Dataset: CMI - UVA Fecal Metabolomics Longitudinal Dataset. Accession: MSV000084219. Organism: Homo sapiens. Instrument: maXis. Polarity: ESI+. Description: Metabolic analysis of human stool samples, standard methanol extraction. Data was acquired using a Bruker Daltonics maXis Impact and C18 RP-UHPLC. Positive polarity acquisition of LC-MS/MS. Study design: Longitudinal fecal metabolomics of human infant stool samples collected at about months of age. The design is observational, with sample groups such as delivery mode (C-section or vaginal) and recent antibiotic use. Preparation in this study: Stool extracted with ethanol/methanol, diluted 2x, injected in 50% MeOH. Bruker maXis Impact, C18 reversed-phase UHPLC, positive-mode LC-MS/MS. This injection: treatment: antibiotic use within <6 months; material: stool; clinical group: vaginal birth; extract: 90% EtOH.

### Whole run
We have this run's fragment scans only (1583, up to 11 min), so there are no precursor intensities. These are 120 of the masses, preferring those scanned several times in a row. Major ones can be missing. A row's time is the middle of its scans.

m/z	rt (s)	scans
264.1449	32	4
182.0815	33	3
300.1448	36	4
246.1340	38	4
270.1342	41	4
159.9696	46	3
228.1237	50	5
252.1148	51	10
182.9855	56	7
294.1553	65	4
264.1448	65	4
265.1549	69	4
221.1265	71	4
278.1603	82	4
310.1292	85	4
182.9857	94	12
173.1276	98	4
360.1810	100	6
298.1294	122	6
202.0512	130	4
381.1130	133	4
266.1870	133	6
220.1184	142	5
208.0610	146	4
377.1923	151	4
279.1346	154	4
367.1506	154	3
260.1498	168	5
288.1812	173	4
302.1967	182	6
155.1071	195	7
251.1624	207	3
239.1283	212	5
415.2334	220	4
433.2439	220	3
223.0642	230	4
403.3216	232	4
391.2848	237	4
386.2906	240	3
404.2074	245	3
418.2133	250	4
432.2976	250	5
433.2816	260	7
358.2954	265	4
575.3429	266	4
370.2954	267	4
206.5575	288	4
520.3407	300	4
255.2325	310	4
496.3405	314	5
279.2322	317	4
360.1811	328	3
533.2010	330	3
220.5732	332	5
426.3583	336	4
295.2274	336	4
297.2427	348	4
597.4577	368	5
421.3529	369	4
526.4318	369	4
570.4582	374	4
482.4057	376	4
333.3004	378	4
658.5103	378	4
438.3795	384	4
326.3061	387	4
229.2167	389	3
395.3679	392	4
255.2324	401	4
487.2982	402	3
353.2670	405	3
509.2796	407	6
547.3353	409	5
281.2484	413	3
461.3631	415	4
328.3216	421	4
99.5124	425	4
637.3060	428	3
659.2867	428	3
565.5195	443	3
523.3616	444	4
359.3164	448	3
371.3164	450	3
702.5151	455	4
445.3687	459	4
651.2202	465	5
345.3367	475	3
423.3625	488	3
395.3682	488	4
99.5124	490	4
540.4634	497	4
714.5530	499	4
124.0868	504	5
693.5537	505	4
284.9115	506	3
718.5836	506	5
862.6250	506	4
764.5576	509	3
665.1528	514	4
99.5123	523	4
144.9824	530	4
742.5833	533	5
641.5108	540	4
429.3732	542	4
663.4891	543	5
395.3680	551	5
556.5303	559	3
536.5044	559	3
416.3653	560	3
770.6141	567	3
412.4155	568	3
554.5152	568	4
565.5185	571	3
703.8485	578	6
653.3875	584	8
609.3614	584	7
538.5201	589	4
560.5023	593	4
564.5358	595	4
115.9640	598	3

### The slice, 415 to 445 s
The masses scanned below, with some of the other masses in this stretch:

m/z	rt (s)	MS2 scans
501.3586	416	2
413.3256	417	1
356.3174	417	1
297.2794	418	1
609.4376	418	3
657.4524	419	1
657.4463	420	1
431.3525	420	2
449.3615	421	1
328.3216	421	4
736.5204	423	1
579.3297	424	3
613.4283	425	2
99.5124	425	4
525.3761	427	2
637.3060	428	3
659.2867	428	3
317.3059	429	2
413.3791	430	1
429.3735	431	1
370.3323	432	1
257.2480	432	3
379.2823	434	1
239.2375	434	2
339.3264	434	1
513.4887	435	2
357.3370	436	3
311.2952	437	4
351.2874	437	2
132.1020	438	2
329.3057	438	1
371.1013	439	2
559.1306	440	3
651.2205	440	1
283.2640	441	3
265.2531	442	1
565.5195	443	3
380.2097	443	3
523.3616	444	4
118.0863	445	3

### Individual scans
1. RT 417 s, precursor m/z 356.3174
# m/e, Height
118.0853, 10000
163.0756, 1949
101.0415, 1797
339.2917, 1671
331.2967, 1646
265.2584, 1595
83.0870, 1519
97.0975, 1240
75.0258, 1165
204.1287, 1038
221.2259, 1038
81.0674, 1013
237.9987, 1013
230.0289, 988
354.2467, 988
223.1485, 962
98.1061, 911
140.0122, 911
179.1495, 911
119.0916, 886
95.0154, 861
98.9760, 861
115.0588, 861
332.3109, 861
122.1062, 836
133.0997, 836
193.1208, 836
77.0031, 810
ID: Best ion formula, uncertain: C21H42NO3+.

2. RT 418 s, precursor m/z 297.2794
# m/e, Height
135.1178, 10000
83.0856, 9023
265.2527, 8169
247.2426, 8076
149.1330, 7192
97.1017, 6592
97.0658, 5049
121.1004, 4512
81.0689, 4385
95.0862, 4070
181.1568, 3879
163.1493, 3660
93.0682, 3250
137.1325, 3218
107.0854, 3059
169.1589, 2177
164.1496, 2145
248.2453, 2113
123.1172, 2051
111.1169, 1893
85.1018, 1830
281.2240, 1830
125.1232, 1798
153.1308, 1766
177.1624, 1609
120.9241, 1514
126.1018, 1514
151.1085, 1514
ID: The ion is C19H37O2+. Estimated probability 1.00.
Peaks:
- 83.0856 = C6H11+
- 85.1018 = C6H13+
- 95.0862 = C7H11+
- 97.0658 = C6H9O+
- 97.1017 = C7H13+
- 107.0854 = C8H11+
- 111.1169 = C8H15+ (loss of C11H22O2)
- 121.1004 = C9H13+
- 123.1172 = C9H15+ (loss of C10H22O2)
- 135.1178 = C10H15+
- 137.1325 = C10H17+ (loss of C9H20O2)
- 149.1330 = C11H17+
- 169.1589 = C11H21O+ (loss of C8H16O)
- 247.2426 = C18H31+
- 265.2527 = C18H33O+ (loss of CH4O)

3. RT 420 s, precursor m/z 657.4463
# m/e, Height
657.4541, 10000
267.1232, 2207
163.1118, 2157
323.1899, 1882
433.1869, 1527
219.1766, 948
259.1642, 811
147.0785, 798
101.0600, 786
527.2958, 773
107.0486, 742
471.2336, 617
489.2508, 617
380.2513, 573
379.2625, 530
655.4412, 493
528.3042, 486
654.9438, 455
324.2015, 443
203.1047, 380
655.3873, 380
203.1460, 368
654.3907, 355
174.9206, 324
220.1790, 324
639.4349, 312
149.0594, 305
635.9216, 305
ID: Losses from the precursor: H2O to 639.4349. Fragments with one fitting formula: 163.1118 C11H15O+, 101.0600 C5H9O2+. No confident formula. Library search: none.

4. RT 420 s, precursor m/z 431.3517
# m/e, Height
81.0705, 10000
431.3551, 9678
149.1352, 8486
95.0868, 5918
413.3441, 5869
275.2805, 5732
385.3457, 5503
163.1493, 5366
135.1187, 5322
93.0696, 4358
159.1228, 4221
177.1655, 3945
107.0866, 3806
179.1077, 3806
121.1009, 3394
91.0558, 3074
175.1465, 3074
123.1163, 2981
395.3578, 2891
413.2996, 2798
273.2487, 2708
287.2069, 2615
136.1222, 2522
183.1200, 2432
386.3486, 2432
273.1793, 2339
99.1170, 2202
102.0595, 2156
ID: Losses from the precursor: CH2O2 to 385.3457. Fragments with one fitting formula: 121.1009 C9H13+, 99.1170 C7H15+, 93.0696 C7H9+, 81.0705 C6H9+. No confident formula. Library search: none.

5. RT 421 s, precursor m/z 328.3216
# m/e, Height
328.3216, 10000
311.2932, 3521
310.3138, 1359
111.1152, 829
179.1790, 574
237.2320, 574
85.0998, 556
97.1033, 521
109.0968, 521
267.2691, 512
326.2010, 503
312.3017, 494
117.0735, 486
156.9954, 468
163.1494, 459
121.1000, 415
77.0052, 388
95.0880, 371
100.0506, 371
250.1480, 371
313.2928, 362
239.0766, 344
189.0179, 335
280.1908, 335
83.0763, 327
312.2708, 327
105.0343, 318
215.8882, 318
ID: The ion is C20H42NO2+.

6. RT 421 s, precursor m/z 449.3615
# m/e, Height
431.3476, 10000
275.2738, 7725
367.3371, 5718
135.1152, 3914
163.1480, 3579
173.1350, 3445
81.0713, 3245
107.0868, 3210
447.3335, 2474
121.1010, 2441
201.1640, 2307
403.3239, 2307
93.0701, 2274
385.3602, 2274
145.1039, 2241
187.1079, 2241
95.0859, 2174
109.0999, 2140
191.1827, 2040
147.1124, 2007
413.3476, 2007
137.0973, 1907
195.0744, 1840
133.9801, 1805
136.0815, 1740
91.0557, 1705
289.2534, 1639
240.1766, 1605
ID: The ion is C28H49O4+. This scan alone may not settle the call.

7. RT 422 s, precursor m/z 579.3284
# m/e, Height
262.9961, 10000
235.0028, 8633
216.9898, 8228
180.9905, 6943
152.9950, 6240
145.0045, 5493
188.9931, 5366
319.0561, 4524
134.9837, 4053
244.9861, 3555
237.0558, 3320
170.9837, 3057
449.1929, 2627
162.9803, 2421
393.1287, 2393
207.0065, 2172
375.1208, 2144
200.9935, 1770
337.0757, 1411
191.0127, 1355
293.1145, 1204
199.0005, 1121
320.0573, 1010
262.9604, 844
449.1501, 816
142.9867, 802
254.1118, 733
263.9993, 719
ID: Best ion formula, uncertain: C28H52O10P+. Estimated probability 0.67.
Peaks:
- 134.9837 = C3H4O4P+
- 145.0045 = C5H6O3P+
- 152.9950 = C3H6O5P+
- 170.9837 = C6H4O4P+
- 180.9905 = C4H6O6P+
- 199.0005 = C4H8O7P+
- 216.9898 = C7H6O6P+
- 237.0558 = C15H9O3+
- 262.9961 = C8H8O8P+
- 293.1145 = C12H22O6P+
- 449.1929 = C20H34O9P+ (loss of C8H18O)

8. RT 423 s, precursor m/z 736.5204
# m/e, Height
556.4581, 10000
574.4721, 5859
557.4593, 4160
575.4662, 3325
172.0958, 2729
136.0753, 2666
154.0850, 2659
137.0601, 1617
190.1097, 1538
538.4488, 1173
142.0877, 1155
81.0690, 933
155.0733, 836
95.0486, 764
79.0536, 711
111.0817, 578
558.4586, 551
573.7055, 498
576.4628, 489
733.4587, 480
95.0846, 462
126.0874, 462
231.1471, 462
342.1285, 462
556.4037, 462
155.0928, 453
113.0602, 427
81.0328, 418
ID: Losses from the precursor: C6H12O6 to 556.4581. Fragments with one fitting formula: 137.0601 C8H9O2+. No confident formula. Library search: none.

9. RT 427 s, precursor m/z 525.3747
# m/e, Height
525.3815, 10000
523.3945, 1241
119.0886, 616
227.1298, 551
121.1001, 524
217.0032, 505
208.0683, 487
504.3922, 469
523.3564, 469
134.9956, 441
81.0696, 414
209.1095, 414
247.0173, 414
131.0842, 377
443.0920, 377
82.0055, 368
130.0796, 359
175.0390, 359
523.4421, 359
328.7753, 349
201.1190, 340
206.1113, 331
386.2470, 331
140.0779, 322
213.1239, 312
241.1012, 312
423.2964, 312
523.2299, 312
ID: Fragments with one fitting formula: 81.0696 C6H9+. No confident formula. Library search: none.

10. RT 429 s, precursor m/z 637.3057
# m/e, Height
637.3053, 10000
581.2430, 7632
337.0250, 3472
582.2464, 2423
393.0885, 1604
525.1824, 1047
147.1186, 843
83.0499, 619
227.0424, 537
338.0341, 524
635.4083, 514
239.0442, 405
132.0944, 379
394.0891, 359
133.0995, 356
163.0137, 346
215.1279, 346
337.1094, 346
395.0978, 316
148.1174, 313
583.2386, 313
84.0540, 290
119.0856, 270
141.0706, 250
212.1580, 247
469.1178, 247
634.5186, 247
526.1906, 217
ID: Best ion formula, uncertain: C33H51O8P2+. Estimated probability 0.58.
Candidates for C33H50O8P2 [M+H]+, with the chance of each:
- CC(C)(C)c1ccc(OP2(=O)OCC3(CO2)COP(=O)(Oc2ccc(C(C)(C)C)cc2C(C)(C)C)OC3)c(C(C)(C)C)c1: 0.47
- other: 0.53
Peaks:
- 83.0499 = C5H7O+
- 215.1279 = C11H19O4+
- 239.0442 = C4H17O7P2+
- 337.0250 = C11H15O8P2+
- 525.1824 = C25H35O8P2+ (loss of C8H16)
- 581.2430 = C29H43O8P2+ (loss of C4H8)
- 637.3053 = C33H51O8P2+ (precursor)

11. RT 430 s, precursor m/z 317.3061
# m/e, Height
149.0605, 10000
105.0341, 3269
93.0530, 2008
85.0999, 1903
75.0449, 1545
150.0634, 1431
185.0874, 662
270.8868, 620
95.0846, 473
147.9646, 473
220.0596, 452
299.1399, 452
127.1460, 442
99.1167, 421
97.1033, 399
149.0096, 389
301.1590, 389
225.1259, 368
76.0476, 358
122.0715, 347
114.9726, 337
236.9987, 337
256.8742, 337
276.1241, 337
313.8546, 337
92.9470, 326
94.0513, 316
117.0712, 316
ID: The ion is C19H41O3+. This scan alone may not settle the call.

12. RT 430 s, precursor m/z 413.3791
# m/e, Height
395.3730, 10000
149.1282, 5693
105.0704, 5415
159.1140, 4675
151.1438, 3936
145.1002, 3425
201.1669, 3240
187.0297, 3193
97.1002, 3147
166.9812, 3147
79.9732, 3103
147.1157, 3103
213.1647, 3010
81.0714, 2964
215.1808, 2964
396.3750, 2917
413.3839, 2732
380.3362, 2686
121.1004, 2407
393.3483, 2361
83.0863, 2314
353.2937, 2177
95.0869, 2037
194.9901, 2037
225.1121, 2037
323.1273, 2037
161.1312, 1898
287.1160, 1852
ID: The ion is C29H49O+. Much of the strong signal is not assigned to this ion.

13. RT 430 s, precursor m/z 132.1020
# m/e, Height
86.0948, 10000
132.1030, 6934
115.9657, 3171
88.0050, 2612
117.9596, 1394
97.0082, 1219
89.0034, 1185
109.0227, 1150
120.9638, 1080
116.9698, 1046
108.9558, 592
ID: The ion is C6H14NO2+. This scan alone may not settle the call.

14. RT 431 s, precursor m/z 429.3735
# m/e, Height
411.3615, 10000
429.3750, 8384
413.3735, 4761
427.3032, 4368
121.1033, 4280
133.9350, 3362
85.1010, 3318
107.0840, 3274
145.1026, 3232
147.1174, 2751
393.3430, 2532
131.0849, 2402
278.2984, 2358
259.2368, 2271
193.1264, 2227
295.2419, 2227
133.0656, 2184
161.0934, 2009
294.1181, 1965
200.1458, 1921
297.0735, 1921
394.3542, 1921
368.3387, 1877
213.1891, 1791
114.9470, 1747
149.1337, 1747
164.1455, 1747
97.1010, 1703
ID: The ion is C29H49O2+. Much of the strong signal is not assigned to this ion.

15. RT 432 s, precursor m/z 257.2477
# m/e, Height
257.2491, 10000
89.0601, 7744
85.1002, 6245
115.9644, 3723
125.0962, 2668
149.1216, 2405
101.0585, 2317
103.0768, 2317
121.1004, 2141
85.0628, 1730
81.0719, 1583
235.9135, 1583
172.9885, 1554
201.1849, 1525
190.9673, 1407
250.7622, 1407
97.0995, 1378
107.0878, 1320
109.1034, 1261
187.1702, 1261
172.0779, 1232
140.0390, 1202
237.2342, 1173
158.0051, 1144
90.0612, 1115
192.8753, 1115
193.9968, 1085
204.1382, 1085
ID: The ion is C16H33O2+. Possibly formed in the source.

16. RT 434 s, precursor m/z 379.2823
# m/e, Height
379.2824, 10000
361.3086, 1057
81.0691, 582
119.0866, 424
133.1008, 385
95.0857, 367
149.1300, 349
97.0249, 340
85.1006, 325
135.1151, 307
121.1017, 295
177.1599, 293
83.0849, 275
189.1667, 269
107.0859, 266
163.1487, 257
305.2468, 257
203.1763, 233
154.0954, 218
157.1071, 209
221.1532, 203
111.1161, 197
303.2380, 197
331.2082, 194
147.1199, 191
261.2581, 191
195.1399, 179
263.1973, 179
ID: Fragments with one fitting formula: 163.1487 C12H19+, 133.1008 C10H13+, 121.1017 C9H13+, 107.0859 C8H11+, 95.0857 C7H11+, 85.1006 C6H13+. No confident formula. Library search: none.

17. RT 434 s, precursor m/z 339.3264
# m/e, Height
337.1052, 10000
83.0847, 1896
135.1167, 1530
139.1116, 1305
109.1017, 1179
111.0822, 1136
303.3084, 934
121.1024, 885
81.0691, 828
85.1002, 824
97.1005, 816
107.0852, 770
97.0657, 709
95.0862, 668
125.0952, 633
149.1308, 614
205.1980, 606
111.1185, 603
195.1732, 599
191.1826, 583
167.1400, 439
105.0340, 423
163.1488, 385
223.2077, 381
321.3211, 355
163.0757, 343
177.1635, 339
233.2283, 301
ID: The ion is C22H43O2+. This ion alone may not settle the call. Much of the strong signal is not assigned to this ion.

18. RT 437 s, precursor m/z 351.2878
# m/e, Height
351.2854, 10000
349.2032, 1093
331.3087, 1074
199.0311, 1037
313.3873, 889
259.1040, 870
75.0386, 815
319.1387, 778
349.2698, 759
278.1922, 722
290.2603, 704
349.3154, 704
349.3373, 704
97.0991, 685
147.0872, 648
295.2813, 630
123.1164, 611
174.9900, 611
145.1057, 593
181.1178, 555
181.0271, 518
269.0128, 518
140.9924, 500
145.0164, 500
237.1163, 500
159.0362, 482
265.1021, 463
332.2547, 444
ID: The ion is C20H40NaO3+. This ion alone may not settle the call.

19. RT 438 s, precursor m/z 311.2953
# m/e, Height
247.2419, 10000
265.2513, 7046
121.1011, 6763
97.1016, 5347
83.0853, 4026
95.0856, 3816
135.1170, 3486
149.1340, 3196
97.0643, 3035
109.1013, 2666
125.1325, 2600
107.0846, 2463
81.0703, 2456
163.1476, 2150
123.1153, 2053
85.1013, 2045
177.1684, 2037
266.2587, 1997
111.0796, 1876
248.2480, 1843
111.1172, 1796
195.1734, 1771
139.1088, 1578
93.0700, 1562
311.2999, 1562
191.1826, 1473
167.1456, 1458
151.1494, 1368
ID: C20H39O2+; most likely C20H38O2 as [M+H]+. No structure assigned. Estimated probability 0.96. Likely class: Fatty Acyls.
Peaks:
- 81.0703 = C6H9+
- 83.0853 = C6H11+
- 85.1013 = C6H13+
- 93.0700 = C7H9+
- 95.0856 = C7H11+
- 97.0643 = C6H9O+
- 97.1016 = C7H13+
- 107.0846 = C8H11+
- 109.1013 = C8H13+
- 111.0796 = C7H11O+
- 111.1172 = C8H15+
- 121.1011 = C9H13+
- 125.1325 = C9H17+ (loss of C11H22O2)
- 135.1170 = C10H15+
- 163.1476 = C12H19+
- 247.2419 = C18H31+

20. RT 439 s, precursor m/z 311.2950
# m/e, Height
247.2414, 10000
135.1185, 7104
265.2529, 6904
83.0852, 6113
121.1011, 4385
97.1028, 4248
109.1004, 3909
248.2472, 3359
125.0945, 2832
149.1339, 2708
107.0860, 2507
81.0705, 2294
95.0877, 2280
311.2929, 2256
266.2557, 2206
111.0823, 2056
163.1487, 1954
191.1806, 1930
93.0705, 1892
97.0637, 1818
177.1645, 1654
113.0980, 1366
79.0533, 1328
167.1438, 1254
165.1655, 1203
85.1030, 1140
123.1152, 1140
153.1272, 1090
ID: The ion is C20H39O2+. This scan alone may not settle the call. Estimated probability 0.96.
Peaks:
- 81.0705 = C6H9+
- 83.0852 = C6H11+
- 93.0705 = C7H9+
- 107.0860 = C8H11+
- 109.1004 = C8H13+
- 121.1011 = C9H13+
- 153.1272 = C10H17O+ (loss of C10H22O)
- 163.1487 = C12H19+
- 167.1438 = C11H19O+ (loss of C9H20O)
- 247.2414 = C18H31+
- 265.2529 = C18H33O+ (loss of C2H6O)
- 311.2929 = C20H39O2+ (precursor)

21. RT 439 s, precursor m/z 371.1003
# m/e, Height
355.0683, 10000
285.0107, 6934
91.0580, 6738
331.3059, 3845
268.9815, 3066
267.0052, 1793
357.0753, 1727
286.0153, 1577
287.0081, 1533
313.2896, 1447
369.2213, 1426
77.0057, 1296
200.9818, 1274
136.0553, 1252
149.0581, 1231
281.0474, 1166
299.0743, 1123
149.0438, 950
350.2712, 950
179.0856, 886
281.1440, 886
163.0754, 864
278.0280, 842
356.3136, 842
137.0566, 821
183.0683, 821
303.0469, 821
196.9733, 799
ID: No confident formula. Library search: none.

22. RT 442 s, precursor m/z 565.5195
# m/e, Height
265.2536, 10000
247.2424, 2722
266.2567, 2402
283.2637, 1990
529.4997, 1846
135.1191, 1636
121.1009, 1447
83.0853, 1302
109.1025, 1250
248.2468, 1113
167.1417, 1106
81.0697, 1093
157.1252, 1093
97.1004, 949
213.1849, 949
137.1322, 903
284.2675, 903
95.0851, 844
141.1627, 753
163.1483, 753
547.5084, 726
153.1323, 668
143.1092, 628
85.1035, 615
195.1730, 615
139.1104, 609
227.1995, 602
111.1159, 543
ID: The ion is C36H69O4+. Estimated probability 1.00. Likely class: Fatty Acyls.
Peaks:
- 81.0697 = C6H9+
- 83.0853 = C6H11+
- 95.0851 = C7H11+
- 97.1004 = C7H13+
- 121.1009 = C9H13+
- 137.1322 = C10H17+
- 163.1483 = C12H19+
- 213.1849 = C13H25O2+
- 247.2424 = C18H31+
- 265.2536 = C18H33O+
- 283.2637 = C18H35O2+
- 529.4997 = C36H65O2+ (loss of 2 H2O)
- 547.5084 = C36H67O3+ (loss of H2O)

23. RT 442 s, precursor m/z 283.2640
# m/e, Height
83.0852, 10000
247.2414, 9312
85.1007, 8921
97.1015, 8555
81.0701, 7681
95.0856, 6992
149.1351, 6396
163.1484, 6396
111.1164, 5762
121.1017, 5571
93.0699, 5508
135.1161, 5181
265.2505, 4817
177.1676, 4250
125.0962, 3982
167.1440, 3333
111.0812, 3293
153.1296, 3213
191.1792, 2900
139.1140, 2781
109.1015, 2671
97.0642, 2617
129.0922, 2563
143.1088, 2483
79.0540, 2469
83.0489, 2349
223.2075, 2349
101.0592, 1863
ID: The ion is C18H35O2+. Estimated probability 1.00.
Peaks:
- 79.0540 = C6H7+
- 81.0701 = C6H9+
- 83.0489 = C5H7O+
- 83.0852 = C6H11+
- 85.1007 = C6H13+ (loss of C12H22O2)
- 93.0699 = C7H9+
- 95.0856 = C7H11+ (loss of C11H24O2)
- 97.0642 = C6H9O+ (loss of C12H26O)
- 97.1015 = C7H13+ (loss of C11H22O2)
- 101.0592 = C5H9O2+ (loss of C13H26)
- 109.1015 = C8H13+ (loss of C10H22O2)
- 111.0812 = C7H11O+ (loss of C11H24O)
- 111.1164 = C8H15+ (loss of C10H20O2)
- 121.1017 = C9H13+
- 125.0962 = C8H13O+ (loss of C10H22O)
- 135.1161 = C10H15+
- 167.1440 = C11H19O+ (loss of C7H16O)
- 247.2414 = C18H31+ (loss of 2 H2O)

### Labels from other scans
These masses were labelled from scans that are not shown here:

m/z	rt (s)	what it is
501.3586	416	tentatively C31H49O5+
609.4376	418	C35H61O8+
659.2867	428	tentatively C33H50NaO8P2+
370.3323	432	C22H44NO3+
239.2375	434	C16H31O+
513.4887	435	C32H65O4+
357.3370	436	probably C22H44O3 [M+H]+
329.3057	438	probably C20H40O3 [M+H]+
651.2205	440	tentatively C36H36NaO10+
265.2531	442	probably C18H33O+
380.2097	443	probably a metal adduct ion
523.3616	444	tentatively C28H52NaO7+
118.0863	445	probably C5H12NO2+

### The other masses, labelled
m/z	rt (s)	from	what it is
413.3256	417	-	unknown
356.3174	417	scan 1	tentatively C21H42NO3+
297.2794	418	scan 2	C19H37O2+
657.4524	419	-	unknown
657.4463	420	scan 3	unknown
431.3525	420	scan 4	unknown
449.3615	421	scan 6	probably C28H49O4+
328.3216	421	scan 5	probably C20H42NO2+
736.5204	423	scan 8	unknown
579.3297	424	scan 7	tentatively C28H52O10P+
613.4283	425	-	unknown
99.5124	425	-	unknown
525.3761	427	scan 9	unknown
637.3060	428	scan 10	tentatively C33H51O8P2+
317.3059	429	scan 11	probably C19H41O3+
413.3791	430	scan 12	probably C29H49O+ (the spectrum may be mixed)
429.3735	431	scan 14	probably C29H49O2+ (the spectrum may be mixed)
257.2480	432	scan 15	probably C16H33O2+
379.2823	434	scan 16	unknown
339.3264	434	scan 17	probably C22H43O2+ (the spectrum may be mixed)
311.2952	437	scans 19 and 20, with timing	probably [M+H-H2O]+ of the molecule that gives 329.3057 (C20H40O3)
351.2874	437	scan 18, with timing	probably [M+Na]+ of the molecule that gives 329.3057 (C20H40O3)
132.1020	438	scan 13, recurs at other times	probably C6H14NO2+ (perhaps background, or a peak's tail)
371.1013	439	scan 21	unknown
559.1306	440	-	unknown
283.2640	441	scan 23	C18H35O2+
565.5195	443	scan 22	C36H69O4+

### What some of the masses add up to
- At 438 s, 3 masses probably come from one molecule, C20H40O3: 329.3057 [M+H]+, 351.2874 [M+Na]+ and 311.2952 [M+H-H2O]+.